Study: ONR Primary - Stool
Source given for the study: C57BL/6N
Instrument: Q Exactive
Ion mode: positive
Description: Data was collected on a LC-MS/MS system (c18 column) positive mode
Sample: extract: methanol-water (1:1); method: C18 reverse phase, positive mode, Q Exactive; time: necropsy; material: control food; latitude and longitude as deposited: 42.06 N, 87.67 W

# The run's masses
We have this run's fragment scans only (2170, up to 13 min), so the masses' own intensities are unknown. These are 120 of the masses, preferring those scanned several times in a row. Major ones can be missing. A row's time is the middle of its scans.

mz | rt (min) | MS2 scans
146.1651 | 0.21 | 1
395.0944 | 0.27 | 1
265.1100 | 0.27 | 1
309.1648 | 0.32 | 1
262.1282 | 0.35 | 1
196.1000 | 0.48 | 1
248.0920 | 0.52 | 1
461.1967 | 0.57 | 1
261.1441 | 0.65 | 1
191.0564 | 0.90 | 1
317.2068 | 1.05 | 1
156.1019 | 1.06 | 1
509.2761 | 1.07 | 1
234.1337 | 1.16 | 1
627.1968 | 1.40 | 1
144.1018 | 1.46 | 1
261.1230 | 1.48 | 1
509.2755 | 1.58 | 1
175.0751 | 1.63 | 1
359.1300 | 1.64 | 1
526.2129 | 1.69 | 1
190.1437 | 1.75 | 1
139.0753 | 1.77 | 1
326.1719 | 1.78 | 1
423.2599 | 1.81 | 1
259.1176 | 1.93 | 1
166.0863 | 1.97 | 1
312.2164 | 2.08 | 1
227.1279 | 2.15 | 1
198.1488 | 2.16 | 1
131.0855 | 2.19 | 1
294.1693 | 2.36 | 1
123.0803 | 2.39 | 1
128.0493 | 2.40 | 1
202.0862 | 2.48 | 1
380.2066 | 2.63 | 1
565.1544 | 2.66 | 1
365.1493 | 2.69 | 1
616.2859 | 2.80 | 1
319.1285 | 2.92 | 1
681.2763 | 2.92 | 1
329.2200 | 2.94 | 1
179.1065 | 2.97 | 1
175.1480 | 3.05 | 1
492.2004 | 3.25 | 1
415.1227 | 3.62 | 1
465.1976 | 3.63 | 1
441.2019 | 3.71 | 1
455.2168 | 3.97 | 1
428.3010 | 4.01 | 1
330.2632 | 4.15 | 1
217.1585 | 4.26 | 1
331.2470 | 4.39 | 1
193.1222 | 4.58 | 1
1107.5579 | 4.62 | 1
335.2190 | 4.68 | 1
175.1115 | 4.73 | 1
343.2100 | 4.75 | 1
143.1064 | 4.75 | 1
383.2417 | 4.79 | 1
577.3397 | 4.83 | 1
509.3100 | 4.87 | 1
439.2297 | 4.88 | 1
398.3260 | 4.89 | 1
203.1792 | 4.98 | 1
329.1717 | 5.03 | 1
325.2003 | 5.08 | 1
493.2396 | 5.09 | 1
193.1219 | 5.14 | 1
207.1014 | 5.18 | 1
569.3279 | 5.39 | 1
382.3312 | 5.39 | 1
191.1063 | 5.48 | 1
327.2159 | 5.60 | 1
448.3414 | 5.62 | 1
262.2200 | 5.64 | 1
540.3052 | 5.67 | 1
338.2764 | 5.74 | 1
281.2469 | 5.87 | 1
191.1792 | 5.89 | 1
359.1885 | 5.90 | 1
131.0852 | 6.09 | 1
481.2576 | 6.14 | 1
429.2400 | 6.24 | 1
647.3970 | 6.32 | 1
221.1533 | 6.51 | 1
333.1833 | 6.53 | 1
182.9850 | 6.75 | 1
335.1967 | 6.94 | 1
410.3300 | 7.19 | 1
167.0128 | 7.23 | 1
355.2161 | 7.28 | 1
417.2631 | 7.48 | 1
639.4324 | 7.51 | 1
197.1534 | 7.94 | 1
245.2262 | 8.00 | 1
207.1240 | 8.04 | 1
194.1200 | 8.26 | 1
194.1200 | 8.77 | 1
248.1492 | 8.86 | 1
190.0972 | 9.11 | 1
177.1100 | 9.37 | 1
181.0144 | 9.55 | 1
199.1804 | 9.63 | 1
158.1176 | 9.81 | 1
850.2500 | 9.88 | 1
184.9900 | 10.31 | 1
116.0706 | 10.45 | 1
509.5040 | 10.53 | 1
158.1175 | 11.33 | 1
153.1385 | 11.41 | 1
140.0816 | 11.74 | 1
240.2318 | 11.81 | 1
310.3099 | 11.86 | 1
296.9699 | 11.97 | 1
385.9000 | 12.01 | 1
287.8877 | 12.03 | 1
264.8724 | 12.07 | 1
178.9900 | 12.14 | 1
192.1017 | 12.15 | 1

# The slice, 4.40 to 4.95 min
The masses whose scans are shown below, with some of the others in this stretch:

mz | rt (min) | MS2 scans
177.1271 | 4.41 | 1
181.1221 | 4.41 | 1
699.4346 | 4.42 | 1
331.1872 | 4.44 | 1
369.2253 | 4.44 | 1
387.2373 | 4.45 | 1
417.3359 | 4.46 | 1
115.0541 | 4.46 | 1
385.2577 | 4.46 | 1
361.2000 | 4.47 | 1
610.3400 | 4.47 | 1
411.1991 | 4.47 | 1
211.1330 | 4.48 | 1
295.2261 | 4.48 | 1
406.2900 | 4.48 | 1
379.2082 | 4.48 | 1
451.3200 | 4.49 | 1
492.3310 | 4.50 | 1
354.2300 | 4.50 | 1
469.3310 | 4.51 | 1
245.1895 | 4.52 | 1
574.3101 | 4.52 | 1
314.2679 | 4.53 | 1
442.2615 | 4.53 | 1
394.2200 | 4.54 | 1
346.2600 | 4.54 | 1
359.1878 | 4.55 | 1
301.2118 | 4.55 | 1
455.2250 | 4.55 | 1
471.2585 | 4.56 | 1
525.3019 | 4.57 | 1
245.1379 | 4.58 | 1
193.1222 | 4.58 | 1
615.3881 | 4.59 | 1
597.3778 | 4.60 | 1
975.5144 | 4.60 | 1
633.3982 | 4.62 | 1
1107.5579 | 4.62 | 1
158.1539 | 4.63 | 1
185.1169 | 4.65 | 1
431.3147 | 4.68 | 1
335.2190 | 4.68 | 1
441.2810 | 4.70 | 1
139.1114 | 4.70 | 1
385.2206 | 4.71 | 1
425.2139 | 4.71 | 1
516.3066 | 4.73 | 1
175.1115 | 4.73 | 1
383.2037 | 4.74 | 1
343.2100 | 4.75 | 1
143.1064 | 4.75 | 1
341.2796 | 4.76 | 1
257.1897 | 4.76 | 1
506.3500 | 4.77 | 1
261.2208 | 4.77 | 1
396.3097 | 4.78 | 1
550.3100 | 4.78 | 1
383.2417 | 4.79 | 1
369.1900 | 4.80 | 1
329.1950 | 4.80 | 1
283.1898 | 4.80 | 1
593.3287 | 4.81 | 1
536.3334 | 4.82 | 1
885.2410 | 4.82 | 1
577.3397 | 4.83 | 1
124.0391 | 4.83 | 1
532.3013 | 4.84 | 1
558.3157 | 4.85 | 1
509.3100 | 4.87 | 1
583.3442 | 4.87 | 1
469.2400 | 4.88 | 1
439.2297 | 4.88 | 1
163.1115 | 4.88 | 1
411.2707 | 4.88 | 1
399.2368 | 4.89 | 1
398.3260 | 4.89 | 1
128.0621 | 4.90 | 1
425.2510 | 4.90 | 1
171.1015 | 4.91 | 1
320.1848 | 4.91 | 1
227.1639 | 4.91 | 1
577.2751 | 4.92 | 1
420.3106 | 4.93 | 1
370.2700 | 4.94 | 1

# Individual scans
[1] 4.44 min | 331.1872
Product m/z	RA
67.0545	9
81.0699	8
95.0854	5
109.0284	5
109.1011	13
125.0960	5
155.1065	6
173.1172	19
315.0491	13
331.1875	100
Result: By mass alone: 173.1172 C9H17O3+, 155.1065 C9H15O2+, 125.0960 C8H13O+, 109.1011 C8H13+, 109.0284 C6H5O2+, 95.0854 C7H11+, 81.0699 C6H9+, 67.0545 C5H7+. No confident formula. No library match.

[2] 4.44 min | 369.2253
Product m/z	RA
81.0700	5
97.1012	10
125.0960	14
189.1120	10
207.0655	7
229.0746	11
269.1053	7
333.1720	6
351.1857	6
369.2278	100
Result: Best ion formula, uncertain: C20H33O6+. Another ion of the same compound would help confirm this.
Peak assignments:
  369.2278 = C20H33O6+ (precursor)
  189.1120 = C9H17O4+
  125.0960 = C8H13O+
  97.1012 = C7H13+
  81.0700 = C6H9+

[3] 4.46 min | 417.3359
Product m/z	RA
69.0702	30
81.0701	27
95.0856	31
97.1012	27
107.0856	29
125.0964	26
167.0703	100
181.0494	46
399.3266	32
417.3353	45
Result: Ion C27H45O3+, likely [M+H]+ of C27H44O3; structure open.
Peak assignments:
  417.3353 = C27H45O3+ (precursor)
  399.3266 = C27H43O2+ (H2O lost)
  167.0703 = C9H11O3+
  125.0964 = C8H13O+
  107.0856 = C8H11+
  97.1012 = C7H13+
  95.0856 = C7H11+
  81.0701 = C6H9+
  69.0702 = C5H9+
Chance of each structure for C27H44O3 [M+H]+:
  Calcitriol, C=C1C(=CC=C2CCCC3(C)C2CCC3C(C)CCCC(C)(C)O)CC(O)CC1O (0.32)
  Secalciferol, C=C1CCC(O)CC1=CC=C1CCCC2(C)C1CCC2C(C)CCC(O)C(C)(C)O (0.08)
  Tacalcitol, C=C1C(=CC=C2CCCC3(C)C2CCC3C(C)CCC(O)C(C)C)CC(O)CC1O (0.07)
  something else (0.53)

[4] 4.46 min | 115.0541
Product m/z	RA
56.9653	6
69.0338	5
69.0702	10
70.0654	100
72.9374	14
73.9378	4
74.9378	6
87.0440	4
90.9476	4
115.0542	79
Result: No confident formula. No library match.

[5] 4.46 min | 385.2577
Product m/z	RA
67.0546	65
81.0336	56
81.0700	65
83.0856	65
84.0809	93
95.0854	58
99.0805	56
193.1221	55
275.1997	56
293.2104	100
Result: By mass alone: 99.0805 C6H11O+, 95.0854 C7H11+, 84.0809 C5H10N+, 83.0856 C6H11+, 81.0700 C6H9+, 81.0336 C5H5O+, 67.0546 C5H7+. Commonly read as 84.0809 (lysine or pipecolate immonium), though other structures fit. No confident formula. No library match.

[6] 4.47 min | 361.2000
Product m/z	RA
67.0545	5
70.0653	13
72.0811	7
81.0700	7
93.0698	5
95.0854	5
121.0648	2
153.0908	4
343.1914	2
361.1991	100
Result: By mass alone: 121.0648 C8H9O+, 95.0854 C7H11+, 93.0698 C7H9+, 81.0700 C6H9+, 72.0811 C4H10N+, 70.0653 C4H8N+, 67.0545 C5H7+. Commonly read as 70.0653 (proline immonium), though other structures fit. No confident formula. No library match.

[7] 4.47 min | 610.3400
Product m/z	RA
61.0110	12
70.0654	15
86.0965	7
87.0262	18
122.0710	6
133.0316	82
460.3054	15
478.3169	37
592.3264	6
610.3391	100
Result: By mass alone: 122.0710 C6H8N3+, 86.0965 C5H12N+, 70.0654 C4H8N+. Commonly read as 70.0654 (proline immonium), though other structures fit. No confident formula. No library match.

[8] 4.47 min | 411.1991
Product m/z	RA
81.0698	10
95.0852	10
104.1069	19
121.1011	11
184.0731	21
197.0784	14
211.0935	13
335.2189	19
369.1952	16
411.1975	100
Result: By mass alone: 121.1011 C9H13+, 104.1069 C5H14NO+, 95.0852 C7H11+, 81.0698 C6H9+. Commonly read as 104.1069 (choline), though other structures fit. No confident formula. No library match.

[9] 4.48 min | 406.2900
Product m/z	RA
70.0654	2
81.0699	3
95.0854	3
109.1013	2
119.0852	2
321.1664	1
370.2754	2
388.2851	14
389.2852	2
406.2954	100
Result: By mass alone: 119.0852 C9H11+, 109.1013 C8H13+, 95.0854 C7H11+, 81.0699 C6H9+, 70.0654 C4H8N+. No confident formula. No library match.

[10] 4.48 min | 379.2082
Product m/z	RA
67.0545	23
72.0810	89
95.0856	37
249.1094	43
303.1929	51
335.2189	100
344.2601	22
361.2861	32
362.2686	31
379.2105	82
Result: Precursor loses CO2 to 335.2189. By mass alone: 95.0856 C7H11+, 72.0810 C4H10N+, 67.0545 C5H7+. No confident formula. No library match.

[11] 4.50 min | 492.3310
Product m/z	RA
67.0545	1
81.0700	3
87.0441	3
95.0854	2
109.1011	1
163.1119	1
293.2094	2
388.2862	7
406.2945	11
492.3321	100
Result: Best ion formula, uncertain: C28H46NO6+.
Peak assignments:
  492.3321 = C28H46NO6+ (precursor)
  406.2945 = C24H40NO4+ (C4H6O2 lost)
  163.1119 = C11H15O+
  109.1011 = C8H13+
  95.0854 = C7H11+
  87.0441 = C4H7O2+
  81.0700 = C6H9+
  67.0545 = C5H7+

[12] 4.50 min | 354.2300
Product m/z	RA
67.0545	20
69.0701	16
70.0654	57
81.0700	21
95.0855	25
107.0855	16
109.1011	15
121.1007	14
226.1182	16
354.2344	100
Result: By mass alone: 121.1007 C9H13+, 109.1011 C8H13+, 107.0855 C8H11+, 95.0855 C7H11+, 81.0700 C6H9+, 70.0654 C4H8N+, 69.0701 C5H9+, 67.0545 C5H7+. Commonly read as 70.0654 (proline immonium), though other structures fit. Tentative formulas, best first: C16H36NO5S+ 0.14. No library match.

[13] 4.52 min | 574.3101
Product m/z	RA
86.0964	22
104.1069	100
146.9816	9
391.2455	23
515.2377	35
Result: Tentatively the lipid LPC 18:2;O2 (C26H50NO9P, [M+Na]+).
Peak assignments:
  515.2377 = C23H41NaO9P+ (C3H9N lost)
  391.2455 = C21H36NaO5+
  146.9816 = C2H5NaO4P+
  104.1069 = C5H14NO+
  86.0964 = C5H12N+

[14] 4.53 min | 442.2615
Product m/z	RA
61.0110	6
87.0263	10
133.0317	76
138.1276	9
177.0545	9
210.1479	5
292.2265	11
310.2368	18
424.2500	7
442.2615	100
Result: Ion C23H40NO5S+, likely [M+H]+ of C23H39NO5S; structure open.
Peak assignments:
  442.2615 = C23H40NO5S+ (precursor)
  424.2500 = C23H38NO4S+ (H2O lost)
  310.2368 = C18H32NO3+
  292.2265 = C18H30NO2+
  210.1479 = C12H20NO2+
  177.0545 = C10H9O3+
  138.1276 = C9H16N+
  133.0317 = C5H9O2S+
  87.0263 = C4H7S+
  61.0110 = C2H5S+

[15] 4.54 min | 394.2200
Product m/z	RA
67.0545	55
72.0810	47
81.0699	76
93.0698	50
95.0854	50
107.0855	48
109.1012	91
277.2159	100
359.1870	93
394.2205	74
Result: By mass alone: 109.1012 C8H13+, 107.0855 C8H11+, 95.0854 C7H11+, 93.0698 C7H9+, 81.0699 C6H9+, 72.0810 C4H10N+, 67.0545 C5H7+. No confident formula. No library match.

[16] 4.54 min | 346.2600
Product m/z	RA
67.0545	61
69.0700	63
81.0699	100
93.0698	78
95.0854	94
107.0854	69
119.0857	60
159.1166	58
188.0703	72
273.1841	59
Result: Best ion formula, uncertain: C18H36NO5+.
Peak assignments:
  159.1166 = C12H15+
  119.0857 = C9H11+
  107.0854 = C8H11+
  95.0854 = C7H11+
  93.0698 = C7H9+
  81.0699 = C6H9+
  69.0700 = C5H9+
  67.0545 = C5H7+

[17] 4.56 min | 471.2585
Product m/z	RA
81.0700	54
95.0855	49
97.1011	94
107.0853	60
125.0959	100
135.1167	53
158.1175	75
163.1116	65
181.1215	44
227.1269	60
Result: By mass alone: 163.1116 C11H15O+, 158.1175 C8H16NO2+, 135.1167 C10H15+, 125.0959 C8H13O+, 107.0853 C8H11+, 97.1011 C7H13+, 95.0855 C7H11+, 81.0700 C6H9+. No confident formula. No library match.

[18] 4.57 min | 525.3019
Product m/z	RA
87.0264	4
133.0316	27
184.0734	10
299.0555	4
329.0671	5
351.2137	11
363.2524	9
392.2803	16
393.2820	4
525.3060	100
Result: Tentative formulas, best first: C24H49N2O6S2+ 0.10. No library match.

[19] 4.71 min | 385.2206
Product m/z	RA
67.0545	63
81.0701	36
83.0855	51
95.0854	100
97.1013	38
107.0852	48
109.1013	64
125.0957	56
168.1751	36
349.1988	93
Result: Precursor loses 2 H2O to 349.1988. By mass alone: 168.1751 C11H22N+, 125.0957 C8H13O+, 109.1013 C8H13+, 107.0852 C8H11+, 97.1013 C7H13+, 95.0854 C7H11+, 83.0855 C6H11+, 81.0701 C6H9+, 67.0545 C5H7+. No confident formula. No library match.

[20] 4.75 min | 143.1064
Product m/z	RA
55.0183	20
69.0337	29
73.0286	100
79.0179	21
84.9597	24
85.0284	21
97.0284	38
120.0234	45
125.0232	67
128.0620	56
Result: Ion C8H15O2+, likely [M+H]+ of C8H14O2; structure open.

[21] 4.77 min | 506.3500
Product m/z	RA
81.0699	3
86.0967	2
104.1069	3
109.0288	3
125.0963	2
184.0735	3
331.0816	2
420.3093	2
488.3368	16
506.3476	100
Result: By mass alone: 125.0963 C8H13O+, 109.0288 C6H5O2+, 104.1069 C5H14NO+, 86.0967 C5H12N+, 81.0699 C6H9+. Commonly read as 104.1069 (choline), though other structures fit. No confident formula. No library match.

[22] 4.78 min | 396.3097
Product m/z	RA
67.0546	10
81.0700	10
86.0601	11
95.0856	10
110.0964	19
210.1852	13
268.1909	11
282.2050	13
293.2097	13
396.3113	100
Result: Best ion formula, uncertain: C23H42NO4+.
Peak assignments:
  396.3113 = C23H42NO4+ (precursor)
  268.1909 = C15H26NO3+
  210.1852 = C13H24NO+
  110.0964 = C7H12N+
  95.0856 = C7H11+
  86.0601 = C4H8NO+
  81.0700 = C6H9+
  67.0546 = C5H7+

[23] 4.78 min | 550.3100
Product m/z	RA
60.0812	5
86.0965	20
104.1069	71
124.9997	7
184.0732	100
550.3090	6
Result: By mass alone: 104.1069 C5H14NO+, 86.0965 C5H12N+. Commonly read as 104.1069 (choline), though other structures fit. No confident formula. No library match.

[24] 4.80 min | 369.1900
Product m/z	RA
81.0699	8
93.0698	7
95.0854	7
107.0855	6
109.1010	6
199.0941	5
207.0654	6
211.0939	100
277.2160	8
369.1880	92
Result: By mass alone: 109.1010 C8H13+, 107.0855 C8H11+, 95.0854 C7H11+, 93.0698 C7H9+, 81.0699 C6H9+. No confident formula. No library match.

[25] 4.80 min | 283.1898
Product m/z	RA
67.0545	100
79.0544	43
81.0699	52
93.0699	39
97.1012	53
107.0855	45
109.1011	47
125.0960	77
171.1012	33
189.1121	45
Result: Tentatively the lipid FA 16:3;O2 (C16H26O4, [M+H]+).
Peak assignments:
  189.1121 = C9H17O4+ (C7H10 lost)
  171.1012 = C9H15O3+
  125.0960 = C8H13O+
  109.1011 = C8H13+
  107.0855 = C8H11+
  97.1012 = C7H13+
  93.0699 = C7H9+
  81.0699 = C6H9+
  79.0544 = C6H7+
  67.0545 = C5H7+

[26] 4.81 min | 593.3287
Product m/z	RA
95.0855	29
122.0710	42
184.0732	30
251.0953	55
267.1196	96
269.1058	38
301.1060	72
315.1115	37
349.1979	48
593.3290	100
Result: By mass alone: 122.0710 C6H8N3+, 95.0855 C7H11+. No confident formula. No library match.

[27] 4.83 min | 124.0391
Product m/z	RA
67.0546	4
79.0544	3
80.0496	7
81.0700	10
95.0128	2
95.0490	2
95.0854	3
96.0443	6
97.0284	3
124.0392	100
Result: Ion C6H6NO2+, likely [M+H]+ of C6H5NO2; structure open.

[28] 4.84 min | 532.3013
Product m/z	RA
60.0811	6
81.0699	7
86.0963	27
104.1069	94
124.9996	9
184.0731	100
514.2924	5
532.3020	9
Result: Likely the lipid PC 18:3 (C26H46NO8P, [M+H]+).
Peak assignments:
  532.3020 = C26H47NO8P+ (precursor)
  514.2924 = C26H45NO7P+ (H2O lost)
  184.0731 = C5H15NO4P+
  124.9996 = C2H6O4P+
  104.1069 = C5H14NO+
  86.0963 = C5H12N+
  81.0699 = C6H9+
  60.0811 = C3H10N+

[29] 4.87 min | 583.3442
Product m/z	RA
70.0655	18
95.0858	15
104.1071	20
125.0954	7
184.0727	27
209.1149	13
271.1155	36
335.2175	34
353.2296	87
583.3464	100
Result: By mass alone: 104.1071 C5H14NO+, 95.0858 C7H11+, 70.0655 C4H8N+. Commonly read as 104.1071 (choline), 70.0655 (proline immonium), though other structures fit. No confident formula. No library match.

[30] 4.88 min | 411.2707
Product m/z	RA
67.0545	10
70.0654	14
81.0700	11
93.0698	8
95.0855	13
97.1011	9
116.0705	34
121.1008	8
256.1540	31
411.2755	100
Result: By mass alone: 121.1008 C9H13+, 116.0705 C5H10NO2+, 97.1011 C7H13+, 95.0855 C7H11+, 93.0698 C7H9+, 81.0700 C6H9+, 70.0654 C4H8N+, 67.0545 C5H7+. Commonly read as 70.0654 (proline immonium), though other structures fit. No confident formula. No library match.

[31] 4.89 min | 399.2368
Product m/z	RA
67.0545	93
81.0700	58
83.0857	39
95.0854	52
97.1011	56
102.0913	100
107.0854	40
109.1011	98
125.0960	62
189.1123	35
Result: Best ion formula, uncertain: C21H35O7+. A better scan would help confirm this.
Peak assignments:
  189.1123 = C9H17O4+
  125.0960 = C8H13O+
  109.1011 = C8H13+
  107.0854 = C8H11+
  97.1011 = C7H13+
  95.0854 = C7H11+
  83.0857 = C6H11+
  81.0700 = C6H9+
  67.0545 = C5H7+

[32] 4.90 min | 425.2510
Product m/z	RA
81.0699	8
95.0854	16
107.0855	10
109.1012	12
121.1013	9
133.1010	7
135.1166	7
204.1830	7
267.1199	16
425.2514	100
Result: By mass alone: 135.1166 C10H15+, 133.1010 C10H13+, 121.1013 C9H13+, 109.1012 C8H13+, 107.0855 C8H11+, 95.0854 C7H11+, 81.0699 C6H9+. No confident formula. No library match.

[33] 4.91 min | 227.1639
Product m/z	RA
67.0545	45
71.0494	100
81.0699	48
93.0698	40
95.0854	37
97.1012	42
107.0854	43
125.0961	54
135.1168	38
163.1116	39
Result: By mass alone: 135.1168 C10H15+, 125.0961 C8H13O+, 107.0854 C8H11+, 97.1012 C7H13+, 95.0854 C7H11+, 93.0698 C7H9+, 81.0699 C6H9+, 71.0494 C4H7O+, 67.0545 C5H7+. No confident formula. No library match.

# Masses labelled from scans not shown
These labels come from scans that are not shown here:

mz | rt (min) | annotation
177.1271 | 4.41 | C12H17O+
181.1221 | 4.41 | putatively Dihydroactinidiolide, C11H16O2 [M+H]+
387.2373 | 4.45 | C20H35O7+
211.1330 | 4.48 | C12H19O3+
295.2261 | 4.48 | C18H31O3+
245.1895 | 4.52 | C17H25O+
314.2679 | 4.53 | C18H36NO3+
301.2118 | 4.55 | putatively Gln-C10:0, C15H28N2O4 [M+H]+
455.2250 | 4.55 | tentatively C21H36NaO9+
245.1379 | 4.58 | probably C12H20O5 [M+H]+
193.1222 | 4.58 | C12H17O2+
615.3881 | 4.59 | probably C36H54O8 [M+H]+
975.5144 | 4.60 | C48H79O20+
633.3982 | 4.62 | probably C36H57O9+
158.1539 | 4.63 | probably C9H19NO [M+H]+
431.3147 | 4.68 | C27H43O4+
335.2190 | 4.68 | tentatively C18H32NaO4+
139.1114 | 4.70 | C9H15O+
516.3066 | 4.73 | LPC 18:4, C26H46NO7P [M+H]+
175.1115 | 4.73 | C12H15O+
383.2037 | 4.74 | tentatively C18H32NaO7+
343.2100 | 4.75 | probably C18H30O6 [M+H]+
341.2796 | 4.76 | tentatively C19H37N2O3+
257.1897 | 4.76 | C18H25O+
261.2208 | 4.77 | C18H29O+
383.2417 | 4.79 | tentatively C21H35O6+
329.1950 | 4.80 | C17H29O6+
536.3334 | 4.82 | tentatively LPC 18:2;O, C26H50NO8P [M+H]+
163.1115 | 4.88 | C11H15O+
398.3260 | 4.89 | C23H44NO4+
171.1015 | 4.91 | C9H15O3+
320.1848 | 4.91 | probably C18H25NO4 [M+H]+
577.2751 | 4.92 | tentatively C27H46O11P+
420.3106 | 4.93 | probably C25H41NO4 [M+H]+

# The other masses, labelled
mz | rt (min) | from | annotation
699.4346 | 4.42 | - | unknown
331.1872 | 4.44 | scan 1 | unknown
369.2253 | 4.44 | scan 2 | tentatively C20H33O6+
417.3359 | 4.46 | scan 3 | probably C27H44O3 [M+H]+
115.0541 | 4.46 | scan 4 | unknown
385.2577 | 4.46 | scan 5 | unknown
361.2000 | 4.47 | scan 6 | unknown
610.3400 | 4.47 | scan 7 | unknown
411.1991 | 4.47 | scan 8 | unknown
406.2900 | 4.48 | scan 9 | unknown
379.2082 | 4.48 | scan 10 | unknown
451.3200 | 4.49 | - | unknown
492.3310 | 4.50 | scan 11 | tentatively C28H46NO6+
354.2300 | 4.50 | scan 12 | unknown
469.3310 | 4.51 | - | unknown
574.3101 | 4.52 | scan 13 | tentatively LPC 18:2;O2, C26H50NO9P [M+Na]+
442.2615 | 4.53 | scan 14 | probably C23H39NO5S [M+H]+
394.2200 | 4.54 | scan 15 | unknown
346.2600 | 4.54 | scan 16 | tentatively C18H36NO5+
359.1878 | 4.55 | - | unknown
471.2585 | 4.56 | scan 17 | unknown
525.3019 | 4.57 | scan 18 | unknown
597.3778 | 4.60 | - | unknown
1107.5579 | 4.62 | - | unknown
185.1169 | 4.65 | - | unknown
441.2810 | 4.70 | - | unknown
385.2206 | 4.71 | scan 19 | unknown
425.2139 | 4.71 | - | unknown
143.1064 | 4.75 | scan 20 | probably C8H14O2 [M+H]+
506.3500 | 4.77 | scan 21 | unknown
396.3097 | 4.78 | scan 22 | tentatively C23H42NO4+
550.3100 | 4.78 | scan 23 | unknown
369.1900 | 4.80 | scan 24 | unknown
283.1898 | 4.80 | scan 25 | tentatively FA 16:3;O2, C16H26O4 [M+H]+
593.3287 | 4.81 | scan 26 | unknown
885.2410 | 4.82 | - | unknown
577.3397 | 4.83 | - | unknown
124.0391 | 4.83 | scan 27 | probably C6H5NO2 [M+H]+
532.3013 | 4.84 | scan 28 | likely PC 18:3, C26H46NO8P [M+H]+
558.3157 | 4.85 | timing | probably [M+Na]+ of the molecule that gives 536.3334 (tentatively LPC 18:2;O)
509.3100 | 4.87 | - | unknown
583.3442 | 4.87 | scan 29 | unknown
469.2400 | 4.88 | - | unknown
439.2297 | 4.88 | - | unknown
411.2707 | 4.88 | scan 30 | unknown
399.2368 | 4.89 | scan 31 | tentatively C21H35O7+
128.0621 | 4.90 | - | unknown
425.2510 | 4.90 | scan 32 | unknown
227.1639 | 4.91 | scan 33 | unknown
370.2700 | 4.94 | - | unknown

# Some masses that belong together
- At 4.82 min, 2 masses probably come from one molecule, tentatively LPC 18:2;O (C26H50NO8P): 536.3334 [M+H]+ and 558.3157 [M+Na]+.